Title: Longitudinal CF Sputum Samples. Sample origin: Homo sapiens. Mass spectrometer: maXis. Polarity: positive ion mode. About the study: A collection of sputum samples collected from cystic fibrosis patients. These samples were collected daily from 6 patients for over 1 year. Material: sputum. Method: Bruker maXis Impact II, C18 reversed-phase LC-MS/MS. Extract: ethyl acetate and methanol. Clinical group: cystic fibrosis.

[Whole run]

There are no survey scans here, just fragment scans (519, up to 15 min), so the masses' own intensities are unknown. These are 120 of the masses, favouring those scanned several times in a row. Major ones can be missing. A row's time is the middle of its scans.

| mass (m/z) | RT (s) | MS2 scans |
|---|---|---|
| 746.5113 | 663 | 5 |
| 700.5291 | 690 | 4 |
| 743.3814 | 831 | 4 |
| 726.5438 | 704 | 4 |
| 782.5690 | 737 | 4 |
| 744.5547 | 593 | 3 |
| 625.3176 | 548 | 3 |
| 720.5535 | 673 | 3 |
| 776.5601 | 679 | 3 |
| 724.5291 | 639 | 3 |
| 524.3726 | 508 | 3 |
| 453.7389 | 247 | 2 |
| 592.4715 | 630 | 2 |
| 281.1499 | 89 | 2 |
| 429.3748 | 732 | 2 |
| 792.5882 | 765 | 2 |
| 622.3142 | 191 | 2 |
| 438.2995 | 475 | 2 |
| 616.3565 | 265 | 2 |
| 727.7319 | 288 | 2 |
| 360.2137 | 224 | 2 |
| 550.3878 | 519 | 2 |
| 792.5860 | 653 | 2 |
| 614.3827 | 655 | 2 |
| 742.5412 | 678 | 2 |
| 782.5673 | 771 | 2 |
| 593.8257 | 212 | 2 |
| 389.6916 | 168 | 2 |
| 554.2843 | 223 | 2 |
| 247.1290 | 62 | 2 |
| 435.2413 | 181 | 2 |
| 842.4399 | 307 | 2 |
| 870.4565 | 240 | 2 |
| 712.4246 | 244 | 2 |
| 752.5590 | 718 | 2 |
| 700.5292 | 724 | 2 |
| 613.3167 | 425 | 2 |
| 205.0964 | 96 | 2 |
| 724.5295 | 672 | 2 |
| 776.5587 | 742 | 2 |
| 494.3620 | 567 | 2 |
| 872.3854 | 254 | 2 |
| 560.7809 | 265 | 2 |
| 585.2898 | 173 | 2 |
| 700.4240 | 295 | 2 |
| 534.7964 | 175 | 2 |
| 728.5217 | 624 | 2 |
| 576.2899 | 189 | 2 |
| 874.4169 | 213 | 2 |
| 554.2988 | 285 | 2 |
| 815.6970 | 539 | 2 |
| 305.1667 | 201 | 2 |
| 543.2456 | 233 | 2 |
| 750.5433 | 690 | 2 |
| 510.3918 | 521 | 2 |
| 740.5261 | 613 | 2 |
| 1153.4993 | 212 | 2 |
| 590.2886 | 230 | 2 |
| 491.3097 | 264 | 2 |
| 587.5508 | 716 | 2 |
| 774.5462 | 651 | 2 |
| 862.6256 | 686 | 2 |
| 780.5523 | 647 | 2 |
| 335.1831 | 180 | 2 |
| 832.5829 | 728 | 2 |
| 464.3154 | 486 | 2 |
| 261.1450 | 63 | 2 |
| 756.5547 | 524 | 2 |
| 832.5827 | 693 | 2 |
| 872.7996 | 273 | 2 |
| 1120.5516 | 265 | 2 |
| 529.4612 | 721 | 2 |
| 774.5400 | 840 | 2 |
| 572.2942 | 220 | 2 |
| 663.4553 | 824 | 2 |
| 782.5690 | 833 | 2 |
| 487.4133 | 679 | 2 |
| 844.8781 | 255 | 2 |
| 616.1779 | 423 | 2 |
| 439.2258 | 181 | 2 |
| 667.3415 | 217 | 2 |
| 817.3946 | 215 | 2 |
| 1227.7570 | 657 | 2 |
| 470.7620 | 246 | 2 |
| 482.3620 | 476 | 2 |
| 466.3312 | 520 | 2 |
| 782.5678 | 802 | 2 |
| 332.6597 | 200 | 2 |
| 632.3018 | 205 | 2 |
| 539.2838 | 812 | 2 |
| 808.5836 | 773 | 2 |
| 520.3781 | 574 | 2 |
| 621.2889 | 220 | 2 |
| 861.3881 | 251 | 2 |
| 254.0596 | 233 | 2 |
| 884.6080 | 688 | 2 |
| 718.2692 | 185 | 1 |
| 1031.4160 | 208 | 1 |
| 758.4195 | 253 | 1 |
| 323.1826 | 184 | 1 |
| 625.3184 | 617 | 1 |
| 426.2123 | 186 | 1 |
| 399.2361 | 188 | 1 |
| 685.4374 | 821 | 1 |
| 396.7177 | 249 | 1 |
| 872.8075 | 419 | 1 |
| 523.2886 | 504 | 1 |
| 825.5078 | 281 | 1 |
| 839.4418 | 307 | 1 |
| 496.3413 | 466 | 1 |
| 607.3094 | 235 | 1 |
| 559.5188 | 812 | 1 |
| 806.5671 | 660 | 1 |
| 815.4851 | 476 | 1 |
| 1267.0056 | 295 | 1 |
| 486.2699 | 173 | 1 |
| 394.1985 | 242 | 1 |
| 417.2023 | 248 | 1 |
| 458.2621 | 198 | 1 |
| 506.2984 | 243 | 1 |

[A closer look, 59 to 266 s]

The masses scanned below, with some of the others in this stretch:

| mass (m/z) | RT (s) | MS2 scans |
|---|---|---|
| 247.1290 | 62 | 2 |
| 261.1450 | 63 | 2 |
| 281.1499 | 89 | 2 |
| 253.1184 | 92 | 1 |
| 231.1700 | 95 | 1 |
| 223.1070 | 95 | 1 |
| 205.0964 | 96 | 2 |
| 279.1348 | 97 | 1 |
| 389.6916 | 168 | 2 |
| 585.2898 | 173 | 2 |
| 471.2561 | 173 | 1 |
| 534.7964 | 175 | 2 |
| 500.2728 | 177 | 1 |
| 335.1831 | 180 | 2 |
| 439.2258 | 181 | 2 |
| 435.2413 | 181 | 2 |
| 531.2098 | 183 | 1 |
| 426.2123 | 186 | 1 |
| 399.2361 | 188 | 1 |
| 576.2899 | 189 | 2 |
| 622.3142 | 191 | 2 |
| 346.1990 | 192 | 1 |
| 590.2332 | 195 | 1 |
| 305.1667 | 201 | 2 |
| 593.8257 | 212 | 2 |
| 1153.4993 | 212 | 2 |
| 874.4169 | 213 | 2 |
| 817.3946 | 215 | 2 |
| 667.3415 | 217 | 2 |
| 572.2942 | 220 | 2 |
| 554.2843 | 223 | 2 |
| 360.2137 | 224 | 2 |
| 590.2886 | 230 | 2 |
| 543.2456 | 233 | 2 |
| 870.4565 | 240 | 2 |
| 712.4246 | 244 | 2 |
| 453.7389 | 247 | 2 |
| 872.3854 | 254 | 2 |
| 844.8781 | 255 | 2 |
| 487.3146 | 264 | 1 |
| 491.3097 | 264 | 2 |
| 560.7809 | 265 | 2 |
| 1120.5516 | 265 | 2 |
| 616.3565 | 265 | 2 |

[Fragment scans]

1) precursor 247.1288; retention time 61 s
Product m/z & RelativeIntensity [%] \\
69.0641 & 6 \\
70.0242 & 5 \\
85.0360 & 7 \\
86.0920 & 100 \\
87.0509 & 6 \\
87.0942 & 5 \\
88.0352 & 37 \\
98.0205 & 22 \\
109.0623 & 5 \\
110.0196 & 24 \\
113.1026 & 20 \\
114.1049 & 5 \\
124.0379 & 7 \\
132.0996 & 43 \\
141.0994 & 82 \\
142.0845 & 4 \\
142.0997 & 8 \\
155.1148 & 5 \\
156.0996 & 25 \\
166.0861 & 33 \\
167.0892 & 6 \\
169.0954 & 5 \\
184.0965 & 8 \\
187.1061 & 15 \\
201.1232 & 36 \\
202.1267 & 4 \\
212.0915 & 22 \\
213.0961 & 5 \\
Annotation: Ion formula C10H19N2O5+; adduct and structure open. A better scan would help confirm this.

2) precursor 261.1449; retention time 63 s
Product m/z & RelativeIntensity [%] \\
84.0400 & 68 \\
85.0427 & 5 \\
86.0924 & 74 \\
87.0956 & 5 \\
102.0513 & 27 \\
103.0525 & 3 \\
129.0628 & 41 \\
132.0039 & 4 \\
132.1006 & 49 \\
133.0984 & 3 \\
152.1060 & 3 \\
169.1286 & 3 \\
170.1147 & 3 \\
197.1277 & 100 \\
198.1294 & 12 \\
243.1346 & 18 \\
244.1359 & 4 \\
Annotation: Ion formula C11H21N2O5+; adduct and structure open. A better scan would help confirm this.

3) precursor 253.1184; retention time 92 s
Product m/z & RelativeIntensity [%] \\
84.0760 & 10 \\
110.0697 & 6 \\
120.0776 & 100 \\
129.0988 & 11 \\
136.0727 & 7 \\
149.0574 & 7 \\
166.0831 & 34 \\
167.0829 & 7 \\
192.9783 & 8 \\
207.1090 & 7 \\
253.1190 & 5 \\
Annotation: [M+H]+ of C12H16N2O4; a weak lead is Ser-phe, NC(CO)C(=O)NC(Cc1ccccc1)C(=O)O or something close to it. Class: Carboxylic acids and derivatives.

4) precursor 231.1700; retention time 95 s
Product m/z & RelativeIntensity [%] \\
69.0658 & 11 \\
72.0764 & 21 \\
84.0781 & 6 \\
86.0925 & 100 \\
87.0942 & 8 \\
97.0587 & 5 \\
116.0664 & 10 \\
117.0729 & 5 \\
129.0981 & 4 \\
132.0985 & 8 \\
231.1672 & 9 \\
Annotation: Ion formula probably C11H23N2O3+. A better scan would help confirm this. Much of the strong signal is not assigned to this ion.

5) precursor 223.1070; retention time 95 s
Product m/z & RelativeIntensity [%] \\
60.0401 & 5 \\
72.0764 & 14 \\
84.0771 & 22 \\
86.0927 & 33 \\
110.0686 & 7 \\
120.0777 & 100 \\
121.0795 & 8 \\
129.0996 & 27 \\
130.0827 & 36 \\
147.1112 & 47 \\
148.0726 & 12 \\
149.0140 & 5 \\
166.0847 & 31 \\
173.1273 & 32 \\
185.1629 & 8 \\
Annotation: Ion formula C11H15N2O3+; adduct and structure open. A better scan would help confirm this. Much of the strong signal is not assigned to this ion.

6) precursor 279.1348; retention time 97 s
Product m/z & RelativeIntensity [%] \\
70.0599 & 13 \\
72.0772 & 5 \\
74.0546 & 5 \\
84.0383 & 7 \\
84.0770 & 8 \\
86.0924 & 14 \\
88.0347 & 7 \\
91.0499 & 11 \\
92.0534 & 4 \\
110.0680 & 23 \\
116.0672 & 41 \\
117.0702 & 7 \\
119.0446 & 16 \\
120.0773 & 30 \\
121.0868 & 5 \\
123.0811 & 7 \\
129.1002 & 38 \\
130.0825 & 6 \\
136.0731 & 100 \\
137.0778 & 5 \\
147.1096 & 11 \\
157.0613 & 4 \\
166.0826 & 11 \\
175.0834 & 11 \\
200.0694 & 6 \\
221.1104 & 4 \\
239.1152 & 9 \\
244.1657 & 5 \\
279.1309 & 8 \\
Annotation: Likely formula C14H18N2O4 ([M+H]+, ion C14H19N2O4+). Class: Carboxylic acids and derivatives. A better scan would help confirm this.
Structure candidates for C14H18N2O4 [M+H]+, most likely first: tyrosyl-proline, NC(Cc1ccc(O)cc1)C(=O)N1CCCC1C(=O)O (0.14) | C=CCC(NC(=O)C(N)Cc1ccc(O)cc1)C(=O)O (0.03) | none of these (0.83)
Fragment ions: 91.0499: C2H7N2O2+ | 119.0446: C3H7N2O3+ | 121.0868: C5H13O3+ | 123.0811: C8H11O+ | 200.0694: C12H10NO2+ | 279.1309: C14H19N2O4+ (precursor)

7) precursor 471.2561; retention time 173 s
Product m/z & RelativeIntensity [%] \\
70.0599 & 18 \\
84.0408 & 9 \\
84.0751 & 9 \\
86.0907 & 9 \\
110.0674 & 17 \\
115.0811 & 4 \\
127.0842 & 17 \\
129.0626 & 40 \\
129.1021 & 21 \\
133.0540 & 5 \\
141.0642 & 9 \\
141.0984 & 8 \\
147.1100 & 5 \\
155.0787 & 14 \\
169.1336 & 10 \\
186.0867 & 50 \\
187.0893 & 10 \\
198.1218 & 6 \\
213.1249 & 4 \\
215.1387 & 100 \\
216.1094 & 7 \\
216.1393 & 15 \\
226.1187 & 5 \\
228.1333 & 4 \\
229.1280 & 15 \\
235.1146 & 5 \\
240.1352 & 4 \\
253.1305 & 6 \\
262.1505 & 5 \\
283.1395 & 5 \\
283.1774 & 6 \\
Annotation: Likely formula C20H34N6O7 ([M+H]+, ion C20H35N6O7+).
Fragment ions: 129.1021: C6H13N2O+ | 169.1336: C9H17N2O+ | 186.0867: C7H12N3O3+ | 215.1387: C10H19N2O3+ | 216.1094: C7H14N5O3+ | 226.1187: C10H16N3O3+ | 228.1333: C10H18N3O3+ | 229.1280: C9H17N4O3+ | 235.1146: C6H15N6O4+ | 262.1505: C9H20N5O4+ | 283.1395: C12H19N4O4+

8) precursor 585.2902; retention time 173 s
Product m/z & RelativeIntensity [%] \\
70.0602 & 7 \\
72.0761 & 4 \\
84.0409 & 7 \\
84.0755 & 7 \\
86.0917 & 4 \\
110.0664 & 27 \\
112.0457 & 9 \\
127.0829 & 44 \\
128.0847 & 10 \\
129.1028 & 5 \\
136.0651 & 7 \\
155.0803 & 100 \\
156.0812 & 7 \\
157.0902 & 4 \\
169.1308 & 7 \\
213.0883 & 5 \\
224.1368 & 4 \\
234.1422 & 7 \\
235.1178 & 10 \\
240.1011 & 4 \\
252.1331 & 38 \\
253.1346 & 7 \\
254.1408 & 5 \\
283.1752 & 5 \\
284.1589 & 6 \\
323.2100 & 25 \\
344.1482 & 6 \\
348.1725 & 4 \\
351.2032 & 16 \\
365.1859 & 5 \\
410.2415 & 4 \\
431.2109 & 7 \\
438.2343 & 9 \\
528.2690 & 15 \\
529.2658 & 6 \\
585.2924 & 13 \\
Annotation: Likely formula C25H40N6O10 ([M+H]+, ion C25H41N6O10+).
Structure candidates for C25H40N6O10 [M+H]+, most likely first: CC(C)C(NC(=O)C1CCCN1C(=O)C1CCCN1C(=O)CN)C(=O)NC(CO)C(=O)NC(CCC(=O)O)C(=O)O (in silico) (0.18) | none of these (0.82)
Fragment ions: 129.1028: C6H13N2O+ | 155.0803: C7H11N2O2+ | 240.1011: C15H14NO2+ | 252.1331: C12H18N3O3+ | 284.1589: C13H22N3O4+ | 323.2100: C21H27N2O+ | 344.1482: C19H22NO5+ | 365.1859: C22H25N2O3+ | 528.2690: C23H38N5O9+ (loss of C2H3NO) | 585.2924: C25H41N6O10+ (precursor)

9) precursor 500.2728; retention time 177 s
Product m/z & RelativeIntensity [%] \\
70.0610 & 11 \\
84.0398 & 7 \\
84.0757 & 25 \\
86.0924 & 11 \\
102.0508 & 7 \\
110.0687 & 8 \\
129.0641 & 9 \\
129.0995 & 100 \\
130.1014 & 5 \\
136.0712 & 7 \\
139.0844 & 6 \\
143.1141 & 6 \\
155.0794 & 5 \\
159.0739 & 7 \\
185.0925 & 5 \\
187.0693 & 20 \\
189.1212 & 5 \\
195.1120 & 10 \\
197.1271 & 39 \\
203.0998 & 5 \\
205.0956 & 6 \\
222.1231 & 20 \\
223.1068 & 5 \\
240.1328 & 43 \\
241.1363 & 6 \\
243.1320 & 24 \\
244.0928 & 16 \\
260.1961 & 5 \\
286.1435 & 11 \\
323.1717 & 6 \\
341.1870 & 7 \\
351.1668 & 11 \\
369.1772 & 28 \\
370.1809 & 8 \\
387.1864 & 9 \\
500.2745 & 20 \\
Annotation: Ion formula probably C22H38N5O8+. A better scan would help confirm this.
Fragment ions: 136.0712: C3H10N3O3+ | 185.0925: C8H13N2O3+ | 195.1120: C10H15N2O2+ | 197.1271: C10H17N2O2+ | 205.0956: C11H13N2O2+ | 222.1231: C11H16N3O2+ | 223.1068: C11H15N2O3+ | 240.1328: C11H18N3O3+ | 244.0928: C9H14N3O5+ | 260.1961: C12H26N3O3+ | 341.1870: C20H25N2O3+ | 387.1864: C16H27N4O7+ | 500.2745: C22H38N5O8+ (precursor)

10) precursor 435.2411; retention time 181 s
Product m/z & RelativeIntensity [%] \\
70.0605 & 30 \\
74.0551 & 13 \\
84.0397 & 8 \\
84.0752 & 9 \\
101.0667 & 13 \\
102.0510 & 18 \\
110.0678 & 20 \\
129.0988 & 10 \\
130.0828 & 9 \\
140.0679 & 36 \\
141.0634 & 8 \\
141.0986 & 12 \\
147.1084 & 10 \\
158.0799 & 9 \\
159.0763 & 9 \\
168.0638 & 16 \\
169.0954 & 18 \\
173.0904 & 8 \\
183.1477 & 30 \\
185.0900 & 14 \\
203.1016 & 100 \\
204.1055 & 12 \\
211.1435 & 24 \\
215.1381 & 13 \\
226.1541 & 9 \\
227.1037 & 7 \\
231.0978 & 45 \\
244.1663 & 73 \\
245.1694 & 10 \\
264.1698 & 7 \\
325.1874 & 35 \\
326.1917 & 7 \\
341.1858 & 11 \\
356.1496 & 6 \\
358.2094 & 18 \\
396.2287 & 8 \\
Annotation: Reads as magnesium adduct ion (MgC15H38N3O8Na+).

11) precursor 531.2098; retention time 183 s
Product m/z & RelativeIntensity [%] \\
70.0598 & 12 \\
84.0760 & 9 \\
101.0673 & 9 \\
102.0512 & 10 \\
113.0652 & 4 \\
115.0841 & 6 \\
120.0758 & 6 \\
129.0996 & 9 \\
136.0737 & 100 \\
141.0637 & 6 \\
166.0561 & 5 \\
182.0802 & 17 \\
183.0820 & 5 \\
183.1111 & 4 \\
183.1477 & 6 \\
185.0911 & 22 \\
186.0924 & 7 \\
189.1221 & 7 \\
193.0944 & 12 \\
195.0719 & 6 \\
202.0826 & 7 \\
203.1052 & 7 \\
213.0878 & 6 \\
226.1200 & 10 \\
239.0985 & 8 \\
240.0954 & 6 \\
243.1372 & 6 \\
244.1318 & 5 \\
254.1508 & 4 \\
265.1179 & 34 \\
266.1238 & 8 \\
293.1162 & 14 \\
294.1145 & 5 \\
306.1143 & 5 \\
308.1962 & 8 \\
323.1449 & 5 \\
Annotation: Likely formula C25H30N4O9 ([M+H]+, ion C25H31N4O9+). A better scan would help confirm this.
Structure candidates for C25H30N4O9 [M+H]+, most likely first: NC(Cc1ccc(O)cc1)C(=O)NC(CCC(=O)O)C(=O)NCC(=O)NC(Cc1ccc(O)cc1)C(=O)O (in silico) (0.06) | NC(CCC(=O)O)C(=O)NC(Cc1ccc(O)cc1)C(=O)NCC(=O)NC(Cc1ccc(O)cc1)C(=O)O (in silico) (0.04) | none of these (0.90)
Fragment ions: 120.0758: C3H10N3O2+ | 182.0802: C9H12NO3+ | 183.1111: C9H15N2O2+ | 183.1477: C10H19N2O+ | 185.0911: C8H13N2O3+ | 189.1221: C8H17N2O3+ | 195.0719: C4H11N4O5+ | 202.0826: C7H12N3O4+ | 203.1052: C13H15O2+ | 213.0878: C9H13N2O4+ | 239.0985: C6H15N4O6+ | 240.0954: C10H14N3O4+ | 243.1372: C16H19O2+ | 244.1318: C15H18NO2+ | 265.1179: C13H17N2O4+ | 293.1162: C19H17O3+ | 308.1962: C16H26N3O3+

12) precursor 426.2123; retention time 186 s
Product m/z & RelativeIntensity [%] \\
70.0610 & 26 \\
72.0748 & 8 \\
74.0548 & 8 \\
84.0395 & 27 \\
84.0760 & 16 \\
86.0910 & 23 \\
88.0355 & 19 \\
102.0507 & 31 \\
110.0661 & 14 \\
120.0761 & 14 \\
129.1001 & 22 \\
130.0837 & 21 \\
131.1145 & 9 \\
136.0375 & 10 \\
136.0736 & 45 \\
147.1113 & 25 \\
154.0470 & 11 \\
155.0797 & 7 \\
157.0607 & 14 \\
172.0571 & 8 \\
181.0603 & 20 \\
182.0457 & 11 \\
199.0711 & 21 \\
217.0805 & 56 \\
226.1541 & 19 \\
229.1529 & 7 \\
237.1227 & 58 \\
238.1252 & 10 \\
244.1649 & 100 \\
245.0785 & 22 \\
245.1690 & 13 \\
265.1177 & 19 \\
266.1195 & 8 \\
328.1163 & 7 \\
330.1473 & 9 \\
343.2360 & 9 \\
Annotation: Ion formula probably C22H28N5O4+. A better scan would help confirm this.
Fragment ions: 120.0761: C3H10N3O2+ | 157.0607: C6H9N2O3+ | 181.0603: C8H9N2O3+ | 199.0711: C8H11N2O4+ | 226.1541: C11H20N3O2+ | 229.1529: C11H21N2O3+ | 237.1227: C12H17N2O3+ | 244.1649: C11H22N3O3+ | 265.1177: C13H17N2O4+ | 328.1163: C19H14N5O+

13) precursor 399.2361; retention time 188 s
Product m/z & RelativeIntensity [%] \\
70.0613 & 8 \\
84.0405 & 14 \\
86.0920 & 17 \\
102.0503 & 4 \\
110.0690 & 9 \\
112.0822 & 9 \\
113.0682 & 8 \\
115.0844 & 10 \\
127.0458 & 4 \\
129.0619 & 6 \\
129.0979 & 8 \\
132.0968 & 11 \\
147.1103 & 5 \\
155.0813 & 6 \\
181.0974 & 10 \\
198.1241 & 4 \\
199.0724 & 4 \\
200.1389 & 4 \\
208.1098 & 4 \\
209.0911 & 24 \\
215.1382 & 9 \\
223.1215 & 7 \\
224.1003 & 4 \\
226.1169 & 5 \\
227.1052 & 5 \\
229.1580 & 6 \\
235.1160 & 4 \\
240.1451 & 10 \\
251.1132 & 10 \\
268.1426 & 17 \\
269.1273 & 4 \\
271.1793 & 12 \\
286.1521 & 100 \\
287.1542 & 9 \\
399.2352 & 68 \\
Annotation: Likely formula C17H30N6O5 ([M+H]+, ion C17H31N6O5+). A better scan would help confirm this.
Fragment ions: 155.0813: C7H11N2O2+ | 181.0974: C9H13N2O2+ | 209.0911: C10H13N2O3+ | 215.1382: C10H19N2O3+ | 223.1215: C15H15N2+ | 226.1169: C10H16N3O3+ | 240.1451: C10H18N5O2+ | 251.1132: C11H15N4O3+ | 268.1426: C16H18N3O+ | 399.2352: C17H31N6O5+ (precursor)

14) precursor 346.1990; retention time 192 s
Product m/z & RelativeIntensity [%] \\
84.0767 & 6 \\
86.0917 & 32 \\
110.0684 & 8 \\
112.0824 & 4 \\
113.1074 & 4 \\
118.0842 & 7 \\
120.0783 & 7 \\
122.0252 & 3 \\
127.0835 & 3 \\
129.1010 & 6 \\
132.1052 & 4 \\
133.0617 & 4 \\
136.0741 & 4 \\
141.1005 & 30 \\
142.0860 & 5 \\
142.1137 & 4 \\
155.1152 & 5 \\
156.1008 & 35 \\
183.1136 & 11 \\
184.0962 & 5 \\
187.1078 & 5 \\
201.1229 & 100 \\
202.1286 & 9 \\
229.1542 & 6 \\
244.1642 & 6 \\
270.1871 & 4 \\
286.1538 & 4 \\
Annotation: Likely formula C15H27N3O6 ([M+H]+, ion C15H28N3O6+).
Structure candidates for C15H27N3O6 [M+H]+, most likely first: Asp-Ile-Val, CCC(C)C(NC(=O)C(N)CC(=O)O)C(=O)NC(C(=O)O)C(C)C (0.15) | Asp-Leu-Val, CC(C)CC(NC(=O)C(N)CC(=O)O)C(=O)NC(C(=O)O)C(C)C (0.12) | none of these (0.73)
Fragment ions: 113.1074: C6H13N2+ | 129.1010: C6H13N2O+ | 136.0741: C8H10NO+ | 141.1005: C7H13N2O+ | 142.0860: C7H12NO2+ | 156.1008: C8H14NO2+ | 183.1136: C9H15N2O2+ | 184.0962: C9H14NO3+ | 187.1078: C8H15N2O3+ | 201.1229: C9H17N2O3+ | 229.1542: C11H21N2O3+ | 244.1642: C11H22N3O3+

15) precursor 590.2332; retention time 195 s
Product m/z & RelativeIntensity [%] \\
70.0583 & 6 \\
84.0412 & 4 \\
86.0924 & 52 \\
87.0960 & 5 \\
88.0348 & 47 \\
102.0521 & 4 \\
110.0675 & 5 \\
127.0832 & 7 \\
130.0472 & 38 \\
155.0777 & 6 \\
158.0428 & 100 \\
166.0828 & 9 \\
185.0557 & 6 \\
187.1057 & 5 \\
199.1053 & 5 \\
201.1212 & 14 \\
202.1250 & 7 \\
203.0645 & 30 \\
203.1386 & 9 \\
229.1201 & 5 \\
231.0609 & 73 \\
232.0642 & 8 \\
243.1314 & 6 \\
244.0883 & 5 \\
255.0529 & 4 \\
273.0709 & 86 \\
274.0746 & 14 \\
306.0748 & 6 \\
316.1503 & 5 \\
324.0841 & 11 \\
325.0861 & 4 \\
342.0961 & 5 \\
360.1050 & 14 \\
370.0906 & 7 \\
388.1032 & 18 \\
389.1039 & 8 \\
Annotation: Likely formula C23H35N5O13 ([M+H]+, ion C23H36N5O13+). A better scan would help confirm this.
Structure candidates for C23H35N5O13 [M+H]+, most likely first: CCC(C)C(NC(=O)C(CC(=O)O)NC(=O)C(CC(=O)O)NC(=O)C(CC(=O)O)NC(C)=O)C(=O)NC(C)C(=O)O (in silico) (0.15) | none of these (0.85)
Fragment ions: 166.0828: C4H12N3O4+ | 185.0557: C7H9N2O4+ | 203.1386: C9H19N2O3+ | 231.0609: C8H11N2O6+ | 316.1503: C13H22N3O6+ | 360.1050: C13H18N3O9+ | 370.0906: C14H16N3O9+

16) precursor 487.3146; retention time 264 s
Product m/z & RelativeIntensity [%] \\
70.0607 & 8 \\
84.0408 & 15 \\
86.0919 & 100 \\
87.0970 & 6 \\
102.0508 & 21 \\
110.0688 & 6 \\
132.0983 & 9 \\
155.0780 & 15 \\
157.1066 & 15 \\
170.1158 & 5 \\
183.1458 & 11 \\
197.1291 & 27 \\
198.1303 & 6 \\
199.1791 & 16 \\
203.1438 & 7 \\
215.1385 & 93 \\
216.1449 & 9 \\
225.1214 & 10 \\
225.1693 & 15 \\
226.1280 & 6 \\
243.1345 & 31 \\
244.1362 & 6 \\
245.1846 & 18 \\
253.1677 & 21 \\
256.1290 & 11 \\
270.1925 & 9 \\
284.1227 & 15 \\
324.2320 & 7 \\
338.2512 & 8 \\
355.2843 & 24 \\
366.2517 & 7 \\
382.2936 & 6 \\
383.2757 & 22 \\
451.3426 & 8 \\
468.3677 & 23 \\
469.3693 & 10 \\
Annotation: Likely formula C23H42N4O7 ([M+H]+, ion C23H43N4O7+). A better scan would help confirm this.
Fragment ions: 157.1066: C6H13N4O+ | 197.1291: C10H17N2O2+ | 199.1791: C11H23N2O+ | 203.1438: C14H19O+ | 215.1385: C10H19N2O3+ | 225.1214: C11H17N2O3+ | 225.1693: C11H21N4O+ | 226.1280: C8H20NO6+ | 243.1345: C11H19N2O4+ | 245.1846: C12H25N2O3+ | 253.1677: C17H21N2+ | 256.1290: C11H18N3O4+ | 284.1227: C12H18N3O5+ | 324.2320: C22H30NO+ | 338.2512: C16H36NO6+

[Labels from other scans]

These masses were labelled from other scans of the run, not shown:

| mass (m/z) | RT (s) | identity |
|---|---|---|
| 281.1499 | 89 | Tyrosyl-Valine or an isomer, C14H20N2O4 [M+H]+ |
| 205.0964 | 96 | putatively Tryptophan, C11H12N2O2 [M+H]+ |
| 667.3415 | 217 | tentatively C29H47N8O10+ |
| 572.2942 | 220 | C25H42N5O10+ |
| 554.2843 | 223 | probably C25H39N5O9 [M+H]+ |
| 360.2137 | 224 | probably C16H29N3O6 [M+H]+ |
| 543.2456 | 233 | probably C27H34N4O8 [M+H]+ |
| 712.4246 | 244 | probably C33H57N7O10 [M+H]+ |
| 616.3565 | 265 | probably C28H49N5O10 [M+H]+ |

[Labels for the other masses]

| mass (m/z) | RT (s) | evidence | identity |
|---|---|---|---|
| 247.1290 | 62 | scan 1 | probably C10H19N2O5+ |
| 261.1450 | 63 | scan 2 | probably C11H21N2O5+ |
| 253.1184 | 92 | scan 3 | tentatively Ser-phe or an isomer, C12H16N2O4 [M+H]+ |
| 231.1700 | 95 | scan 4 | tentatively C11H23N2O3+ (the spectrum may be mixed) |
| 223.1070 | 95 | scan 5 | probably C11H15N2O3+ (the spectrum may be mixed) |
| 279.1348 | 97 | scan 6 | probably C14H18N2O4 [M+H]+ |
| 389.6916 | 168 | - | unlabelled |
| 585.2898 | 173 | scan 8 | probably C25H40N6O10 [M+H]+ |
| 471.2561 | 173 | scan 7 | probably C20H34N6O7 [M+H]+ |
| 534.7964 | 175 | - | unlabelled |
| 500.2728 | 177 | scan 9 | tentatively C22H38N5O8+ |
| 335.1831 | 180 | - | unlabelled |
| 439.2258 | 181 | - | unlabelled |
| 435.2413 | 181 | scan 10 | probably a magnesium adduct ion |
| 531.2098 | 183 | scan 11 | probably C25H30N4O9 [M+H]+ |
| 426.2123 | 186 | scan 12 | tentatively C22H28N5O4+ |
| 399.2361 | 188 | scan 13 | probably C17H30N6O5 [M+H]+ |
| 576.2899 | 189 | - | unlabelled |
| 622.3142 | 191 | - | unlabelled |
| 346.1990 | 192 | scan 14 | probably C15H27N3O6 [M+H]+ |
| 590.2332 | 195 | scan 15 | probably C23H35N5O13 [M+H]+ |
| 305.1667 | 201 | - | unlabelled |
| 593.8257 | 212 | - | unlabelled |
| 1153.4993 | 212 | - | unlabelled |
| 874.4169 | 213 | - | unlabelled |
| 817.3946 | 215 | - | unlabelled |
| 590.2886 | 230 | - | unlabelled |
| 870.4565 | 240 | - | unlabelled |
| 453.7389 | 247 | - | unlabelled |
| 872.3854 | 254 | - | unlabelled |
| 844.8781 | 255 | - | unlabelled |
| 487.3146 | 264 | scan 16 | probably C23H42N4O7 [M+H]+ |
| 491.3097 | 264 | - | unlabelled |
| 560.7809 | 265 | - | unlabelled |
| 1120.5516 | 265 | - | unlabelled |